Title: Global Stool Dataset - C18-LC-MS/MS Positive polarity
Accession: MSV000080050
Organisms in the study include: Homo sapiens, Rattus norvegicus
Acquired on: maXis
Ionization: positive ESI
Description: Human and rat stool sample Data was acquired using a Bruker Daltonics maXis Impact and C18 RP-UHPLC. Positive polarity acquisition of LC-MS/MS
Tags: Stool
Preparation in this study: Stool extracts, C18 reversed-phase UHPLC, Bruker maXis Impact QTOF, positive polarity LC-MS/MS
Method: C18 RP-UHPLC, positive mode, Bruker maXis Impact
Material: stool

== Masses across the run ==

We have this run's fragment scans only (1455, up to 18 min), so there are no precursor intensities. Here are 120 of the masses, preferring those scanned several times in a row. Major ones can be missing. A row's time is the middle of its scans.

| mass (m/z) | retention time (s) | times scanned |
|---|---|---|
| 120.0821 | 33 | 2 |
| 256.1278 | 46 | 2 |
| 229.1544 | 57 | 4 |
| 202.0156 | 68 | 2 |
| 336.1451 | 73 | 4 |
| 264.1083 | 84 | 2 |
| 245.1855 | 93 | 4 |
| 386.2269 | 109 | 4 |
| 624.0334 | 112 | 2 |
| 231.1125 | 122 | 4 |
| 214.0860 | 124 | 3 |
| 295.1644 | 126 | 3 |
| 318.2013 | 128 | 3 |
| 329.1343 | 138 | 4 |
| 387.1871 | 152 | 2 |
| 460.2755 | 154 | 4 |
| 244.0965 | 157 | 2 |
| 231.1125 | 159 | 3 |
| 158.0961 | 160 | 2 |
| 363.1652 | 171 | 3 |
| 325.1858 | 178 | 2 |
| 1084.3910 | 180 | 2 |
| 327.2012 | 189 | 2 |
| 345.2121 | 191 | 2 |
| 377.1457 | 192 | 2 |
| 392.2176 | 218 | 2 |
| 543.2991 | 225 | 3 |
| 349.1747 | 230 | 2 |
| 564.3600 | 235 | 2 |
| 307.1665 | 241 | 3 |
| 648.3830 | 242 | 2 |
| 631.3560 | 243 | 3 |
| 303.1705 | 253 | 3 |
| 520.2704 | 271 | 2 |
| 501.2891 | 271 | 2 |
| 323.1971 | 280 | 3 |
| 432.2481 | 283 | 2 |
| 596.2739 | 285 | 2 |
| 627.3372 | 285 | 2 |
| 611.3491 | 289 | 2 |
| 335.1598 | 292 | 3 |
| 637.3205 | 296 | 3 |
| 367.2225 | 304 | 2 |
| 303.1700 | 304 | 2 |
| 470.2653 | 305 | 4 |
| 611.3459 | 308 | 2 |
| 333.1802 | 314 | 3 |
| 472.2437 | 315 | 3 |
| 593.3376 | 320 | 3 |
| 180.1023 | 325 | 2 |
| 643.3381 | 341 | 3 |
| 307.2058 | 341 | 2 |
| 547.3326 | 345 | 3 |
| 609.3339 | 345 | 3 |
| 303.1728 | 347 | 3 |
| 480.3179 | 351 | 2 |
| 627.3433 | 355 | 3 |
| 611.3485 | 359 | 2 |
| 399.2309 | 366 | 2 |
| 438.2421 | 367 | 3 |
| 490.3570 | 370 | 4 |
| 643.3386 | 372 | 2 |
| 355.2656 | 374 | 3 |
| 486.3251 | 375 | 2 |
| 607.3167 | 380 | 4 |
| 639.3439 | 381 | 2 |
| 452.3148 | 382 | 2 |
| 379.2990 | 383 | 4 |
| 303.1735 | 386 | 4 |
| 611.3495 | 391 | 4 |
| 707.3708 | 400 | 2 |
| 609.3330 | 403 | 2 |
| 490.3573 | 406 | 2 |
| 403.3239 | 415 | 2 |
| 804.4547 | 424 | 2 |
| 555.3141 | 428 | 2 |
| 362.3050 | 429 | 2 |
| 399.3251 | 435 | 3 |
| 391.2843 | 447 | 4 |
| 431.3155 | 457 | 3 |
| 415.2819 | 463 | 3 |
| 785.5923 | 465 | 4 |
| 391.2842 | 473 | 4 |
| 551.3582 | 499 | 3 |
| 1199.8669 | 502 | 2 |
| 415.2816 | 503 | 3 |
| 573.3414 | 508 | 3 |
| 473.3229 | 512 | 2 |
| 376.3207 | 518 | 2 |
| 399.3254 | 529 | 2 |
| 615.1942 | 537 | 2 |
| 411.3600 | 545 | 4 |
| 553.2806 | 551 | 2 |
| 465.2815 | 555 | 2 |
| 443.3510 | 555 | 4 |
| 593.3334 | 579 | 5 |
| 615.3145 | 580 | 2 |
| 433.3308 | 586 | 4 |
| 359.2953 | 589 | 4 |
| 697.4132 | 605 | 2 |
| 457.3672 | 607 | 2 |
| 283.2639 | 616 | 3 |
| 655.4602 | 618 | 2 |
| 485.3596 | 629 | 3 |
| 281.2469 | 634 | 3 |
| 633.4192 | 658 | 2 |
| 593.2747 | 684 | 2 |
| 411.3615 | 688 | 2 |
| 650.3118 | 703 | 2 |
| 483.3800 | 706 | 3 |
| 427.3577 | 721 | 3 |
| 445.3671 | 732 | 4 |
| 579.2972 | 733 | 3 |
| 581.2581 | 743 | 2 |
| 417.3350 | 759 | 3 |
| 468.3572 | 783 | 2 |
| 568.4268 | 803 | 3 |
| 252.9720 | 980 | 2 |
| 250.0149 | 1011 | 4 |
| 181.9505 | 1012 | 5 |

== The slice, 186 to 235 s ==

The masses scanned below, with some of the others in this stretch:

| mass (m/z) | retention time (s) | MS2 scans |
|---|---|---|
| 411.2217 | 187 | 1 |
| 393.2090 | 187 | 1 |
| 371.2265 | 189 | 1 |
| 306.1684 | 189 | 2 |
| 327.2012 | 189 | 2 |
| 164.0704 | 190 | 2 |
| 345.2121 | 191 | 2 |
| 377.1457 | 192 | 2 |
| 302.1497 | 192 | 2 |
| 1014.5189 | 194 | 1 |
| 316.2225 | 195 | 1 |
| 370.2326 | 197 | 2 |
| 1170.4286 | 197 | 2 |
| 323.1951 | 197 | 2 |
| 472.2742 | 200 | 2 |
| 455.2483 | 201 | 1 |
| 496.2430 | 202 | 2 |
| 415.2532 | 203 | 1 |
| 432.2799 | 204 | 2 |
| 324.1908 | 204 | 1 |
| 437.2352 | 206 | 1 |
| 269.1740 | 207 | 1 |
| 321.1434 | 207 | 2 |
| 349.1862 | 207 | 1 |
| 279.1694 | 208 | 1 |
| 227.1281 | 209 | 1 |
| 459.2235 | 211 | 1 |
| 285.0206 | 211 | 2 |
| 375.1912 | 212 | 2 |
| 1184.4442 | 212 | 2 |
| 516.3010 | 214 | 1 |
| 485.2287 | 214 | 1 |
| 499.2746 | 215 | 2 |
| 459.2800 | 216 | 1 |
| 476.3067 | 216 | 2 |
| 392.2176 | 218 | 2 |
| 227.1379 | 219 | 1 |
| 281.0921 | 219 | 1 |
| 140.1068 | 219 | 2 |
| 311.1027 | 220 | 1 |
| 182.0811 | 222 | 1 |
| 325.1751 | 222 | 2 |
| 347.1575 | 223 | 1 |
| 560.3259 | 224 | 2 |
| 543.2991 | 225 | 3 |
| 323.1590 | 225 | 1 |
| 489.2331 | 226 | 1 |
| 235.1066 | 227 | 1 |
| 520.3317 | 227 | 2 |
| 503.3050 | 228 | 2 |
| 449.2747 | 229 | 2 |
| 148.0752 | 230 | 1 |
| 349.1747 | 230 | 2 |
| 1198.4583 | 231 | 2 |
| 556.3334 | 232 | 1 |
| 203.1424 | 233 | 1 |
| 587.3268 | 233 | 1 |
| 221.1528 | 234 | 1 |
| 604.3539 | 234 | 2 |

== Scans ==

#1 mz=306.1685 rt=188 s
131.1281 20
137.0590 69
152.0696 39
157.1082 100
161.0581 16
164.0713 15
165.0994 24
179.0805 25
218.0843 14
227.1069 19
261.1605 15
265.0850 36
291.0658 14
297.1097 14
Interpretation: Small ions: 157.1082 C6H13N4O+. Formula: undetermined. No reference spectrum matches.

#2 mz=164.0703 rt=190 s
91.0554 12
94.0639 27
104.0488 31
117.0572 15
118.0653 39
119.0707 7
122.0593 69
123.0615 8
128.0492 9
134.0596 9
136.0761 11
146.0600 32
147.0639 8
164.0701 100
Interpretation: Likely formula C9H9NO2 ([M+H]+, ion C9H10NO2+).
Possible structures for C9H9NO2 [M+H]+ (probability): O=C1CCc2cccc(O)c2N1: 0.25 | 5-hydroxy-3,4-dihydro-2(1h)-quinolinone, O=C1CCc2c(O)cccc2N1: 0.11 | O=C1CCc2cc(O)ccc2N1: 0.06 | other: 0.58
Assigned peaks: 94.0639 C6H8N+ (C3H2O2 lost) | 104.0488 C7H6N+ (C2H4O2 lost) | 117.0572 C8H7N+• | 118.0653 C8H8N+ (CH2O2 lost) | 122.0593 C7H8NO+ (C2H2O lost) | 128.0492 C9H6N+ (2 H2O lost) | 134.0596 C8H8NO+ (CH2O lost) | 136.0761 C8H10NO+ (CO lost) | 146.0600 C9H8NO+ (H2O lost) | 164.0701 C9H10NO2+ precursor

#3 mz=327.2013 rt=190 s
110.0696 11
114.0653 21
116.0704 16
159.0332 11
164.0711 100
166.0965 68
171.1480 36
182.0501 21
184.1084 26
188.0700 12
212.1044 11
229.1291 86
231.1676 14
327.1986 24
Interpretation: Small ions: 166.0965 C8H12N3O+, 116.0704 C5H10NO2+. Formula: undetermined. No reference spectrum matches.

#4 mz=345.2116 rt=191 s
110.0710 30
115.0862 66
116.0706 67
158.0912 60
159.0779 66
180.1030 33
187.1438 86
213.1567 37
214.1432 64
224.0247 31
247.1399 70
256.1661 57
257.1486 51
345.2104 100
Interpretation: Small ions: 116.0706 C5H10NO2+, 115.0862 C5H11N2O+, 110.0710 C5H8N3+. Formula: undetermined. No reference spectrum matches.

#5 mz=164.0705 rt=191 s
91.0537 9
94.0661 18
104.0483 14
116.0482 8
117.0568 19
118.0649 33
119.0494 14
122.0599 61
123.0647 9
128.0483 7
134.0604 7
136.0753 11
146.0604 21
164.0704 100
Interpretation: Likely formula C9H9NO2 ([M+H]+, ion C9H10NO2+).
Possible structures for C9H9NO2 [M+H]+ (probability): O=C1CCc2cccc(O)c2N1: 0.25 | 5-hydroxy-3,4-dihydro-2(1h)-quinolinone, O=C1CCc2c(O)cccc2N1: 0.11 | O=C1CCc2cc(O)ccc2N1: 0.06 | other: 0.58
Assigned peaks: 91.0537 C7H7+ (C2H3NO2 lost) | 104.0483 C7H6N+ (C2H4O2 lost) | 117.0568 C8H7N+• | 118.0649 C8H8N+ (CH2O2 lost) | 119.0494 C8H7O+ (CH3NO lost) | 122.0599 C7H8NO+ (C2H2O lost) | 128.0483 C9H6N+ (2 H2O lost) | 134.0604 C8H8NO+ (CH2O lost) | 136.0753 C8H10NO+ (CO lost) | 146.0604 C9H8NO+ (H2O lost) | 164.0704 C9H10NO2+ precursor

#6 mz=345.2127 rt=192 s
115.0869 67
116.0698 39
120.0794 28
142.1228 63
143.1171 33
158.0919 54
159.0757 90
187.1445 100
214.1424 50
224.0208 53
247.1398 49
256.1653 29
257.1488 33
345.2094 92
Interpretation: Small ions: 159.0757 C6H11N2O3+, 158.0919 C6H12N3O2+, 142.1228 C8H16NO+, 116.0698 C5H10NO2+, 115.0869 C5H11N2O+. Formula: undetermined. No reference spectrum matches.

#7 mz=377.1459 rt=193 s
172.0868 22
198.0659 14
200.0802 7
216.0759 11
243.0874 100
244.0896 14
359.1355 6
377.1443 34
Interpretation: Best structure, with high confidence: Riboflavin, Cc1cc2nc3c(=O)[nH]c(=O)nc-3n(CC(O)C(O)C(O)CO)c2cc1C (C17H20N4O6, [M+H]+). Likely class: Pteridines and derivatives.
Possible structures for C17H20N4O6 [M+H]+ (probability): Riboflavin, Cc1cc2nc3c(=O)[nH]c(=O)nc-3n(CC(O)C(O)C(O)CO)c2cc1C: 0.92 | other: 0.08
Assigned peaks: 172.0868 C10H10N3+ | 198.0659 C11H8N3O+ | 216.0759 C11H10N3O2+ | 243.0874 C12H11N4O2+ (piece *n1c2nc(=O)[nH]c(=O)c-2nc2cc(C)c(C)cc21) | 359.1355 C17H19N4O5+ (H2O lost) | 377.1443 C17H21N4O6+ precursor

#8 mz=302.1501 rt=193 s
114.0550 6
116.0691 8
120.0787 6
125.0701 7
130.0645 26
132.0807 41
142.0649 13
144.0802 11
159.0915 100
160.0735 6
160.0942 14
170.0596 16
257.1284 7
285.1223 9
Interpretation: Likely trp-pro, NC(Cc1c[nH]c2ccccc12)C(=O)N1CCCC1C(=O)O or a close isomer (C16H19N3O3, [M+H]+). Likely class: Carboxylic acids and derivatives.
Assigned peaks: 114.0550 C5H8NO2+ | 125.0701 C6H9N2O+ | 130.0645 C9H8N+ | 132.0807 C9H10N+ | 142.0649 C10H8N+ | 144.0802 C10H10N+ | 159.0915 C10H11N2+ | 170.0596 C11H8NO+ | 257.1284 C15H17N2O2+ (CH3NO lost) | 285.1223 C16H17N2O3+ (NH3 lost)

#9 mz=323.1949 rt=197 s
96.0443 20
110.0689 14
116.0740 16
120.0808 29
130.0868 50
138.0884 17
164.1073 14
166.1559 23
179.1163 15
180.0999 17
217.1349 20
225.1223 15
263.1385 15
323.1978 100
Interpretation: Small ions: 120.0808 C8H10N+, 96.0443 C5H6NO+. Formula: undetermined. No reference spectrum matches.

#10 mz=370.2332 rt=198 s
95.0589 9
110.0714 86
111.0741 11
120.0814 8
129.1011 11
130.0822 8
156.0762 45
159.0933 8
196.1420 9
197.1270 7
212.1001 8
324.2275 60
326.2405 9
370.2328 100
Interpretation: Composition C18H32N3O5+; not identified further.
Assigned peaks: 110.0714 C5H8N3+ | 120.0814 C8H10N+ | 129.1011 C6H13N2O+ | 156.0762 C6H10N3O2+ | 324.2275 C17H30N3O3+ (CH2O2 lost) | 370.2328 C18H32N3O5+ precursor

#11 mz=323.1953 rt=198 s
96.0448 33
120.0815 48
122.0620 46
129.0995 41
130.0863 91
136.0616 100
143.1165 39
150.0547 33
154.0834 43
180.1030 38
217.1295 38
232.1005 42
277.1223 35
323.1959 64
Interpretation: Small ions: 136.0616 C5H6N5+, 130.0863 C6H12NO2+. Formula: undetermined. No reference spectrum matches.

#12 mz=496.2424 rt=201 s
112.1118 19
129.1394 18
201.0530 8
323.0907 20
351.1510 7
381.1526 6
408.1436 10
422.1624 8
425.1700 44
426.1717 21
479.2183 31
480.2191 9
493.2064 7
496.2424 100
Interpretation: Likely formula C27H33N3O6 ([M+H]+, ion C27H34N3O6+).
Possible structures for C27H33N3O6 [M+H]+ (probability): COc1ccc2cc1Oc1cc(cc(OC)c1O)C=CC(=O)NCCCCNCCCNC(=O)C=C2: 0.11 | COc1cc2cc(OC)c1C=CC(=O)NCCCCNCCCNC(=O)C=Cc1ccc(O)c(c1)O2: 0.09 | COc1c2ccc(c1OC)Oc1cc(ccc1O)C=CC(=O)NCCCNCCCCNC(=O)C=C2: 0.08 | other: 0.72
Assigned peaks: 112.1118 C7H14N+ | 201.0530 C10H7N3O2+• | 323.0907 C19H15O5+ | 408.1436 C23H22NO6+ (C4H12N2 lost) | 425.1700 C23H25N2O6+ (C4H9N lost) | 479.2183 C27H31N2O6+ (NH3 lost) | 496.2424 C27H34N3O6+ precursor

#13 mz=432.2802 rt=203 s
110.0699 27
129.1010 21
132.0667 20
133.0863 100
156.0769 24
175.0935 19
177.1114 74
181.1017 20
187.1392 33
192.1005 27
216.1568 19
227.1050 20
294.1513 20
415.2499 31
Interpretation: Composition C18H42NO10+; not identified further. A better scan would help confirm this.

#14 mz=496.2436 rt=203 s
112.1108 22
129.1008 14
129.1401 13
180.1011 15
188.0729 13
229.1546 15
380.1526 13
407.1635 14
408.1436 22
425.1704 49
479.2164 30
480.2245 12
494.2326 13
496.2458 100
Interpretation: Best ion formula, uncertain: C27H34N3O6+.
Possible structures for C27H33N3O6 [M+H]+ (probability): COc1cc2cc(OC)c1C=CC(=O)NCCCCNCCCNC(=O)C=Cc1ccc(O)c(c1)O2: 0.15 | COc1ccc2cc1Oc1cc(cc(OC)c1O)C=CC(=O)NCCCCNCCCNC(=O)C=C2: 0.05 | other: 0.80
Assigned peaks: 180.1011 C10H14NO2+ | 229.1546 C11H21N2O3+ | 408.1436 C23H22NO6+ (C4H12N2 lost) | 425.1704 C23H25N2O6+ (C4H9N lost) | 479.2164 C27H31N2O6+ (NH3 lost) | 480.2245 C27H32N2O6+• | 496.2458 C27H34N3O6+ precursor

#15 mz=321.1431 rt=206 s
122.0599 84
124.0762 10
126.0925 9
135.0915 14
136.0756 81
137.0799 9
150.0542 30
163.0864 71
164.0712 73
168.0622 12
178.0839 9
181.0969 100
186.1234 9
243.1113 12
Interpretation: Small ions: 136.0756 C8H10NO+, 135.0915 C8H11N2+, 122.0599 C7H8NO+. Formula: undetermined. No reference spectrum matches.

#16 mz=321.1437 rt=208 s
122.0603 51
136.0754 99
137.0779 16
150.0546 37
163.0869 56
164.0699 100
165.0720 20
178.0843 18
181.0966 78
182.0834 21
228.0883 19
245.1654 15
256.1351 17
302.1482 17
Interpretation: Best ion formula, uncertain: C16H21N2O5+. This spectrum alone may not be enough to confirm it.
Assigned peaks: 122.0603 C7H8NO+ | 136.0754 C8H10NO+ | 150.0546 C8H8NO2+ | 163.0869 C9H11N2O+ | 164.0699 C9H10NO2+ | 181.0966 C9H13N2O2+ | 182.0834 C12H10N2+• | 228.0883 C13H12N2O2+•

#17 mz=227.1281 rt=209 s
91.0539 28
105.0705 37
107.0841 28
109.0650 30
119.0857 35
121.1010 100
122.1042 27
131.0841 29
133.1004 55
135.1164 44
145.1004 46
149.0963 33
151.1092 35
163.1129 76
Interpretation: Composition C12H19O4+; not identified further.
Assigned peaks: 91.0539 C7H7+ | 105.0705 C8H9+ | 109.0650 C7H9O+ | 119.0857 C9H11+ | 121.1010 C9H13+ | 133.1004 C10H13+ (C2H6O4 lost) | 135.1164 C10H15+ (C2H4O4 lost) | 145.1004 C11H13+ | 149.0963 C10H13O+ (C2H6O3 lost)

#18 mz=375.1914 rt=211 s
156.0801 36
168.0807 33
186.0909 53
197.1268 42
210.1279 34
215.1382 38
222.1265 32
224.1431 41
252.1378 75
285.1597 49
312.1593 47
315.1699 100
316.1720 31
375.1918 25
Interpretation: Best formula C20H26N2O5 as [M+H]+; not identified further.
Assigned peaks: 156.0801 C11H10N+ | 168.0807 C12H10N+ | 186.0909 C12H12NO+ | 210.1279 C15H16N+ | 215.1382 C10H19N2O3+ | 222.1265 C16H16N+ | 224.1431 C16H18N+ | 252.1378 C17H18NO+ | 285.1597 C17H21N2O2+ (C3H6O3 lost) | 312.1593 C19H22NO3+ (CH5NO2 lost) | 315.1699 C18H23N2O3+ (C2H4O2 lost) | 375.1918 C20H27N2O5+ precursor

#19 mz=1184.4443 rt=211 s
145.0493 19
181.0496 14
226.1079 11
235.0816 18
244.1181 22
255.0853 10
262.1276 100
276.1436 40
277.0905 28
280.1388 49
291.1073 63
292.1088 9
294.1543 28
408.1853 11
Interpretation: Small ions: 145.0493 C6H9O4+. Formula: undetermined. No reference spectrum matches.

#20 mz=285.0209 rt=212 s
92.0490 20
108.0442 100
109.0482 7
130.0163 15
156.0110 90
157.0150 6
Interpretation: Likely Sulfachloropyridazine, Nc1ccc(S(=O)(=O)Nc2ccc(Cl)nn2)cc1 (C10H9ClN4O2S, [M+H]+). Likely class: Benzene and substituted derivatives.
Possible structures for C10H9ClN4O2S [M+H]+ (probability): Sulfachloropyridazine, Nc1ccc(S(=O)(=O)Nc2ccc(Cl)nn2)cc1: 0.89 | Sulfaclozine, Nc1ccc(S(=O)(=O)Nc2cncc(Cl)n2)cc1: 0.04 | other: 0.07
Assigned peaks: 92.0490 C6H6N+ (piece *c1ccc(N)cc1) | 108.0442 C6H6NO+ | 130.0163 C4H5ClN3+ (piece *Nc1ccc(Cl)nn1) | 156.0110 C6H6NO2S+ (piece *S(=O)(=O)c1ccc(N)cc1)

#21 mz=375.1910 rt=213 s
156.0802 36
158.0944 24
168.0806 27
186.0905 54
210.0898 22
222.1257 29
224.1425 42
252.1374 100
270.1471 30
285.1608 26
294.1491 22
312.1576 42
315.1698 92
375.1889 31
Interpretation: Formula only (level 4): C20H26N2O5, [M+H]+.
Assigned peaks: 156.0802 C11H10N+ | 168.0806 C12H10N+ | 186.0905 C12H12NO+ | 224.1425 C16H18N+ | 252.1374 C17H18NO+ | 294.1491 C19H20NO2+ | 312.1576 C19H22NO3+ (CH5NO2 lost) | 315.1698 C18H23N2O3+ (C2H4O2 lost) | 375.1889 C20H27N2O5+ precursor

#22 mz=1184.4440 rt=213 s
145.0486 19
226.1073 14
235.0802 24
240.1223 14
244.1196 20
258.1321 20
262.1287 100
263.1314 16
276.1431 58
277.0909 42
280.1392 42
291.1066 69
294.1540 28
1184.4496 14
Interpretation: Formula: undetermined. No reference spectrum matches.

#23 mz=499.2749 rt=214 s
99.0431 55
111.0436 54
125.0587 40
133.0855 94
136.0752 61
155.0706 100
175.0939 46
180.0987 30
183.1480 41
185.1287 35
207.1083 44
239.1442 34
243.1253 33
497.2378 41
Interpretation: Small ions: 136.0752 C8H10NO+, 133.0855 C6H13O3+, 111.0436 C6H7O2+. Formula: undetermined. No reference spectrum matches.

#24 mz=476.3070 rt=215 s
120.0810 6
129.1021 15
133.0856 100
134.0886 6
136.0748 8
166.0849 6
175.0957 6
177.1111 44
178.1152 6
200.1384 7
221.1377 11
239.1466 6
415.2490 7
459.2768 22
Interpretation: Likely decaethylene glycol, OCCOCCOCCOCCOCCOCCOCCOCCOCCOCCO (C20H42O11, [M+NH4]+). Likely class: Organooxygen compounds.
Possible structures for C20H42O11 [M+NH4]+ (probability): decaethylene glycol, OCCOCCOCCOCCOCCOCCOCCOCCOCCOCCO: 0.81 | other: 0.19
Assigned peaks: 133.0856 C6H13O3+ (piece *CCOCCOCCO) | 166.0849 C9H12NO2+ | 175.0957 C8H15O4+ | 177.1111 C8H17O4+ (piece *CCOCCOCCOCCO) | 221.1377 C10H21O5+ (piece *CCOCCOCCOCCOCCO)

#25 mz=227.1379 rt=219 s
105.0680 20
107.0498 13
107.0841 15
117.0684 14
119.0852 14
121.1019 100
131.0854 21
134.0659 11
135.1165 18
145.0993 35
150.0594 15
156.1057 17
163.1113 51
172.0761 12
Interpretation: Small ions: 119.0852 C9H11+. Formula: undetermined. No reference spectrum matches.

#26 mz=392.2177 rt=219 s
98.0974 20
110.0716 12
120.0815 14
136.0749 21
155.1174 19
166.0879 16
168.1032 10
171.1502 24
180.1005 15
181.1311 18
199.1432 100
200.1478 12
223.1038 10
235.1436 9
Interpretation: Likely formula C20H29N3O5 ([M+H]+, ion C20H30N3O5+).
Assigned peaks: 110.0716 C5H8N3+ | 136.0749 C8H10NO+ | 155.1174 C8H15N2O+ | 180.1005 C10H14NO2+ | 199.1432 C10H19N2O2+ | 235.1436 C13H19N2O2+

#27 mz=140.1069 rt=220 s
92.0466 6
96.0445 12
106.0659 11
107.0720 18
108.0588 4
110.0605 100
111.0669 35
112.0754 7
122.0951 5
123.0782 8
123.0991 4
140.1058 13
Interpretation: Likely formula C8H13NO ([M+H]+, ion C8H14NO+). This spectrum alone may not be enough to confirm it.
Assigned peaks: 96.0445 C5H6NO+ (C3H8 lost) | 107.0720 C7H9N+• | 110.0605 C6H8NO+ (C2H6 lost) | 112.0754 C6H10NO+ (C2H4 lost) | 140.1058 C8H14NO+ precursor

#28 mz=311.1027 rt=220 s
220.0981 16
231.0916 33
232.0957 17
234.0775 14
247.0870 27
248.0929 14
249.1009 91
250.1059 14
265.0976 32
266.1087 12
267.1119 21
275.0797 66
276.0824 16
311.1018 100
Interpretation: Likely formula C17H14N2O4 ([M+H]+, ion C17H15N2O4+).
Assigned peaks: 220.0981 C15H12N2+• | 231.0916 C16H11N2+ (CH4O4 lost) | 234.0775 C15H10N2O+• | 247.0870 C16H11N2O+ (CH2O2 + H2O lost) | 249.1009 C16H13N2O+ (CH2O3 lost) | 265.0976 C16H13N2O2+ (CH2O2 lost) | 267.1119 C16H15N2O2+ (CO2 lost) | 311.1018 C17H15N2O4+ precursor

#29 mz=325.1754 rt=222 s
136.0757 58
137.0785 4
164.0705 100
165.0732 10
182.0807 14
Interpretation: Best ion formula, uncertain: C16H25N2O5+. This spectrum alone may not be enough to confirm it.
Assigned peaks: 136.0757 C8H10NO+ | 164.0705 C9H10NO2+ | 182.0807 C9H12NO3+

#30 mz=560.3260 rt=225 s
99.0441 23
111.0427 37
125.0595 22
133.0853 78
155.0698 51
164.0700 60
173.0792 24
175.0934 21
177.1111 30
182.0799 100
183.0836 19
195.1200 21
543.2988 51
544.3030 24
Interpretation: Best ion formula, uncertain: C24H50NO13+.
Assigned peaks: 99.0441 C5H7O2+ | 125.0595 C7H9O2+ | 133.0853 C6H13O3+ | 155.0698 C8H11O3+ | 164.0700 C9H10NO2+ | 177.1111 C8H17O4+ | 182.0799 C9H12NO3+ | 543.2988 C24H47O13+ (NH3 lost)

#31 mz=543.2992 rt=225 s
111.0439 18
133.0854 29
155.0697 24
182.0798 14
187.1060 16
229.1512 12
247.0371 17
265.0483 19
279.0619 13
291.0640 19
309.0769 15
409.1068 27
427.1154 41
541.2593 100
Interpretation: Best ion formula, uncertain: C24H47O13+. A better scan would help confirm this. Some main peaks are unassigned, so the spectrum may be mixed.

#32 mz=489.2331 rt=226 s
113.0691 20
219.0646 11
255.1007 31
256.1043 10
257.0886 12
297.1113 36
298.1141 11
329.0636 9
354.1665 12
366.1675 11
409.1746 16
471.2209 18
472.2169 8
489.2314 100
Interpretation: Mass differences fit H2O to 471.2209. Formula: undetermined. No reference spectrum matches.

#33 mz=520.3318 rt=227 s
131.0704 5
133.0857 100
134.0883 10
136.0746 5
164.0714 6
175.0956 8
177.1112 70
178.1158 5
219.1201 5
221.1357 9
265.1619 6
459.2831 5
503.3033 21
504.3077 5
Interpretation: Likely undecaethylene glycol, OCCOCCOCCOCCOCCOCCOCCOCCOCCOCCOCCO (C22H46O12, [M+NH4]+). Likely class: Organooxygen compounds.
Possible structures for C22H46O12 [M+NH4]+ (probability): undecaethylene glycol, OCCOCCOCCOCCOCCOCCOCCOCCOCCOCCOCCO: 0.81 | other: 0.19
Assigned peaks: 131.0704 C6H11O3+ | 133.0857 C6H13O3+ (piece *CCOCCOCCO) | 175.0956 C8H15O4+ | 177.1112 C8H17O4+ (piece *CCOCCOCCOCCO) | 503.3033 C22H47O12+ (NH3 lost)

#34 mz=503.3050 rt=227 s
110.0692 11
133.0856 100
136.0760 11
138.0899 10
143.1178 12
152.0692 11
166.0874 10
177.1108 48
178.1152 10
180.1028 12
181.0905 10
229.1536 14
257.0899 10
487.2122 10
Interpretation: Elutes with scan 33, and together they fit one molecule, C22H46O12, as [M+NH4]+ there and [M+H]+ here. Likely undecaethylene glycol, OCCOCCOCCOCCOCCOCCOCCOCCOCCOCCOCCO (C22H46O12, [M+H]+). A better scan would help confirm this.
Possible structures for C22H46O12 [M+H]+ (probability): undecaethylene glycol, OCCOCCOCCOCCOCCOCCOCCOCCOCCOCCOCCO: 0.76 | other: 0.24
Assigned peaks: 133.0856 C6H13O3+ (piece *CCOCCOCCO) | 177.1108 C8H17O4+ (piece *CCOCCOCCOCCO)

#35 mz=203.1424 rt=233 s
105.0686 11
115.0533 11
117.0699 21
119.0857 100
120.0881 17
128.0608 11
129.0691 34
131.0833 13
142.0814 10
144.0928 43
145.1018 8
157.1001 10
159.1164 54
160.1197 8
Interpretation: Composition C14H19O+; not identified further.
Assigned peaks: 115.0533 C9H7+ (C5H12O lost) | 117.0699 C9H9+ (C5H10O lost) | 119.0857 C9H11+ (C5H8O lost) | 128.0608 C10H8+• | 129.0691 C10H9+ (C4H10O lost) | 144.0928 C11H12+• | 145.1018 C11H13+ (C3H6O lost) | 157.1001 C12H13+ (C2H6O lost) | 159.1164 C12H15+ (C2H4O lost)

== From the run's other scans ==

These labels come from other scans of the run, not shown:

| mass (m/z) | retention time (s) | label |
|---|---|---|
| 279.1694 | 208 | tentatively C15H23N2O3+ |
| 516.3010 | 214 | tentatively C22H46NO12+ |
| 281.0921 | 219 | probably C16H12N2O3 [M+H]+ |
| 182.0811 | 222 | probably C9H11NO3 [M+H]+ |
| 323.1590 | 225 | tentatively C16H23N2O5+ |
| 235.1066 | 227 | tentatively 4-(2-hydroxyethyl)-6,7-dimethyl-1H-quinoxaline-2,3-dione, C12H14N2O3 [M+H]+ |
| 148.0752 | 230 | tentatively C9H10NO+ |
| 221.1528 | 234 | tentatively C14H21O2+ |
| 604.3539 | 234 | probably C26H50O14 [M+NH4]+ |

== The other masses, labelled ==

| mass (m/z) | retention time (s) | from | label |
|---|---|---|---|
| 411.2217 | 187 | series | probably a PEG-type polymer or detergent, one of a series with steps of C2H4O |
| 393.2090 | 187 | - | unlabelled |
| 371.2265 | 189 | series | probably a PEG-type polymer or detergent, one of a series with steps of C2H4O |
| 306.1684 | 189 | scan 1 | unlabelled |
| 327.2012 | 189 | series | probably a PEG-type polymer or detergent, one of a series with steps of C2H4O |
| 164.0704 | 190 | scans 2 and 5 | probably C9H9NO2 [M+H]+ |
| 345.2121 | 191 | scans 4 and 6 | unlabelled |
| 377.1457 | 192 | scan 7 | Riboflavin, C17H20N4O6 [M+H]+ |
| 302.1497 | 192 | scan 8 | likely trp-pro or an isomer, C16H19N3O3 [M+H]+ |
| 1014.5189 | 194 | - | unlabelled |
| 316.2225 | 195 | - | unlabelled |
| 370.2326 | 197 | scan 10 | C18H32N3O5+ |
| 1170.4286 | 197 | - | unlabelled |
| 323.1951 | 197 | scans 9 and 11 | unlabelled |
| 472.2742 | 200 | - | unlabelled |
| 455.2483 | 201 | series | probably a PEG-type polymer or detergent, one of a series with steps of C2H4O |
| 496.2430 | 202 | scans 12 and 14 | probably C27H33N3O6 [M+H]+ |
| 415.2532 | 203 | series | probably a PEG-type polymer or detergent, one of a series with steps of C2H4O |
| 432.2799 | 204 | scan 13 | probably C18H42NO10+ |
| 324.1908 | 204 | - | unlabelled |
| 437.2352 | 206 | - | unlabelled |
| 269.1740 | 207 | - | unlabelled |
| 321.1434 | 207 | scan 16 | tentatively C16H21N2O5+ |
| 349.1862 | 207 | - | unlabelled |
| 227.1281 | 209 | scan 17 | C12H19O4+ |
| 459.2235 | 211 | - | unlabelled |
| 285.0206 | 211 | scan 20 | likely Sulfachloropyridazine, C10H9ClN4O2S [M+H]+, often an added standard |
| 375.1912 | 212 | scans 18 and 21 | probably C20H26N2O5 [M+H]+ |
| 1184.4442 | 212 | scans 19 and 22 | unlabelled |
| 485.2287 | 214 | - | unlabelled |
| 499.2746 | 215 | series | probably a PEG-type polymer or detergent, one of a series with steps of C2H4O |
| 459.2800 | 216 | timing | probably [M+H]+ of the molecule that gives 476.3067 (likely decaethylene glycol), usually a lab contaminant |
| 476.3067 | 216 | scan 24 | likely decaethylene glycol, C20H42O11 [M+NH4]+, usually a lab contaminant |
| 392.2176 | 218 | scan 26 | probably C20H29N3O5 [M+H]+ |
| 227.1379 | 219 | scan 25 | unlabelled |
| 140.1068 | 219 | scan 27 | probably C8H13NO [M+H]+ |
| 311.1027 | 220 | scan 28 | probably C17H14N2O4 [M+H]+ |
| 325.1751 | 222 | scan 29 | tentatively C16H25N2O5+ |
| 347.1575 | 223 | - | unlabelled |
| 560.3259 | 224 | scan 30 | tentatively C24H50NO13+ |
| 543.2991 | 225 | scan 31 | tentatively C24H47O13+ (the spectrum may be mixed), in a PEG-type series, so probably a contaminant |
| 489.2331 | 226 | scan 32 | unlabelled |
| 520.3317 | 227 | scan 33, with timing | probably [M+NH4]+ of the molecule that gives 503.3050 (likely undecaethylene glycol), usually a lab contaminant |
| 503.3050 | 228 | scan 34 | likely undecaethylene glycol, C22H46O12 [M+H]+, usually a lab contaminant |
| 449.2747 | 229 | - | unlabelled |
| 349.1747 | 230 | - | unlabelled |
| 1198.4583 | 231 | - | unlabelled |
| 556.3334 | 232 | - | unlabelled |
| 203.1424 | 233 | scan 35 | C14H19O+ |
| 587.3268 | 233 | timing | probably [M+H]+ of the molecule that gives 604.3539 (C26H50O14) |

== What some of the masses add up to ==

- At 216 s, 2 masses probably come from one molecule, likely decaethylene glycol (C20H42O11), usually a lab contaminant: 476.3067 [M+NH4]+ and 459.2800 [M+H]+.
- At 228 s, 2 masses probably come from one molecule, likely undecaethylene glycol (C22H46O12), usually a lab contaminant: 503.3050 [M+H]+ and 520.3317 [M+NH4]+.
- At 234 s, 2 masses probably come from one molecule, C26H50O14: 604.3539 [M+NH4]+ and 587.3268 [M+H]+.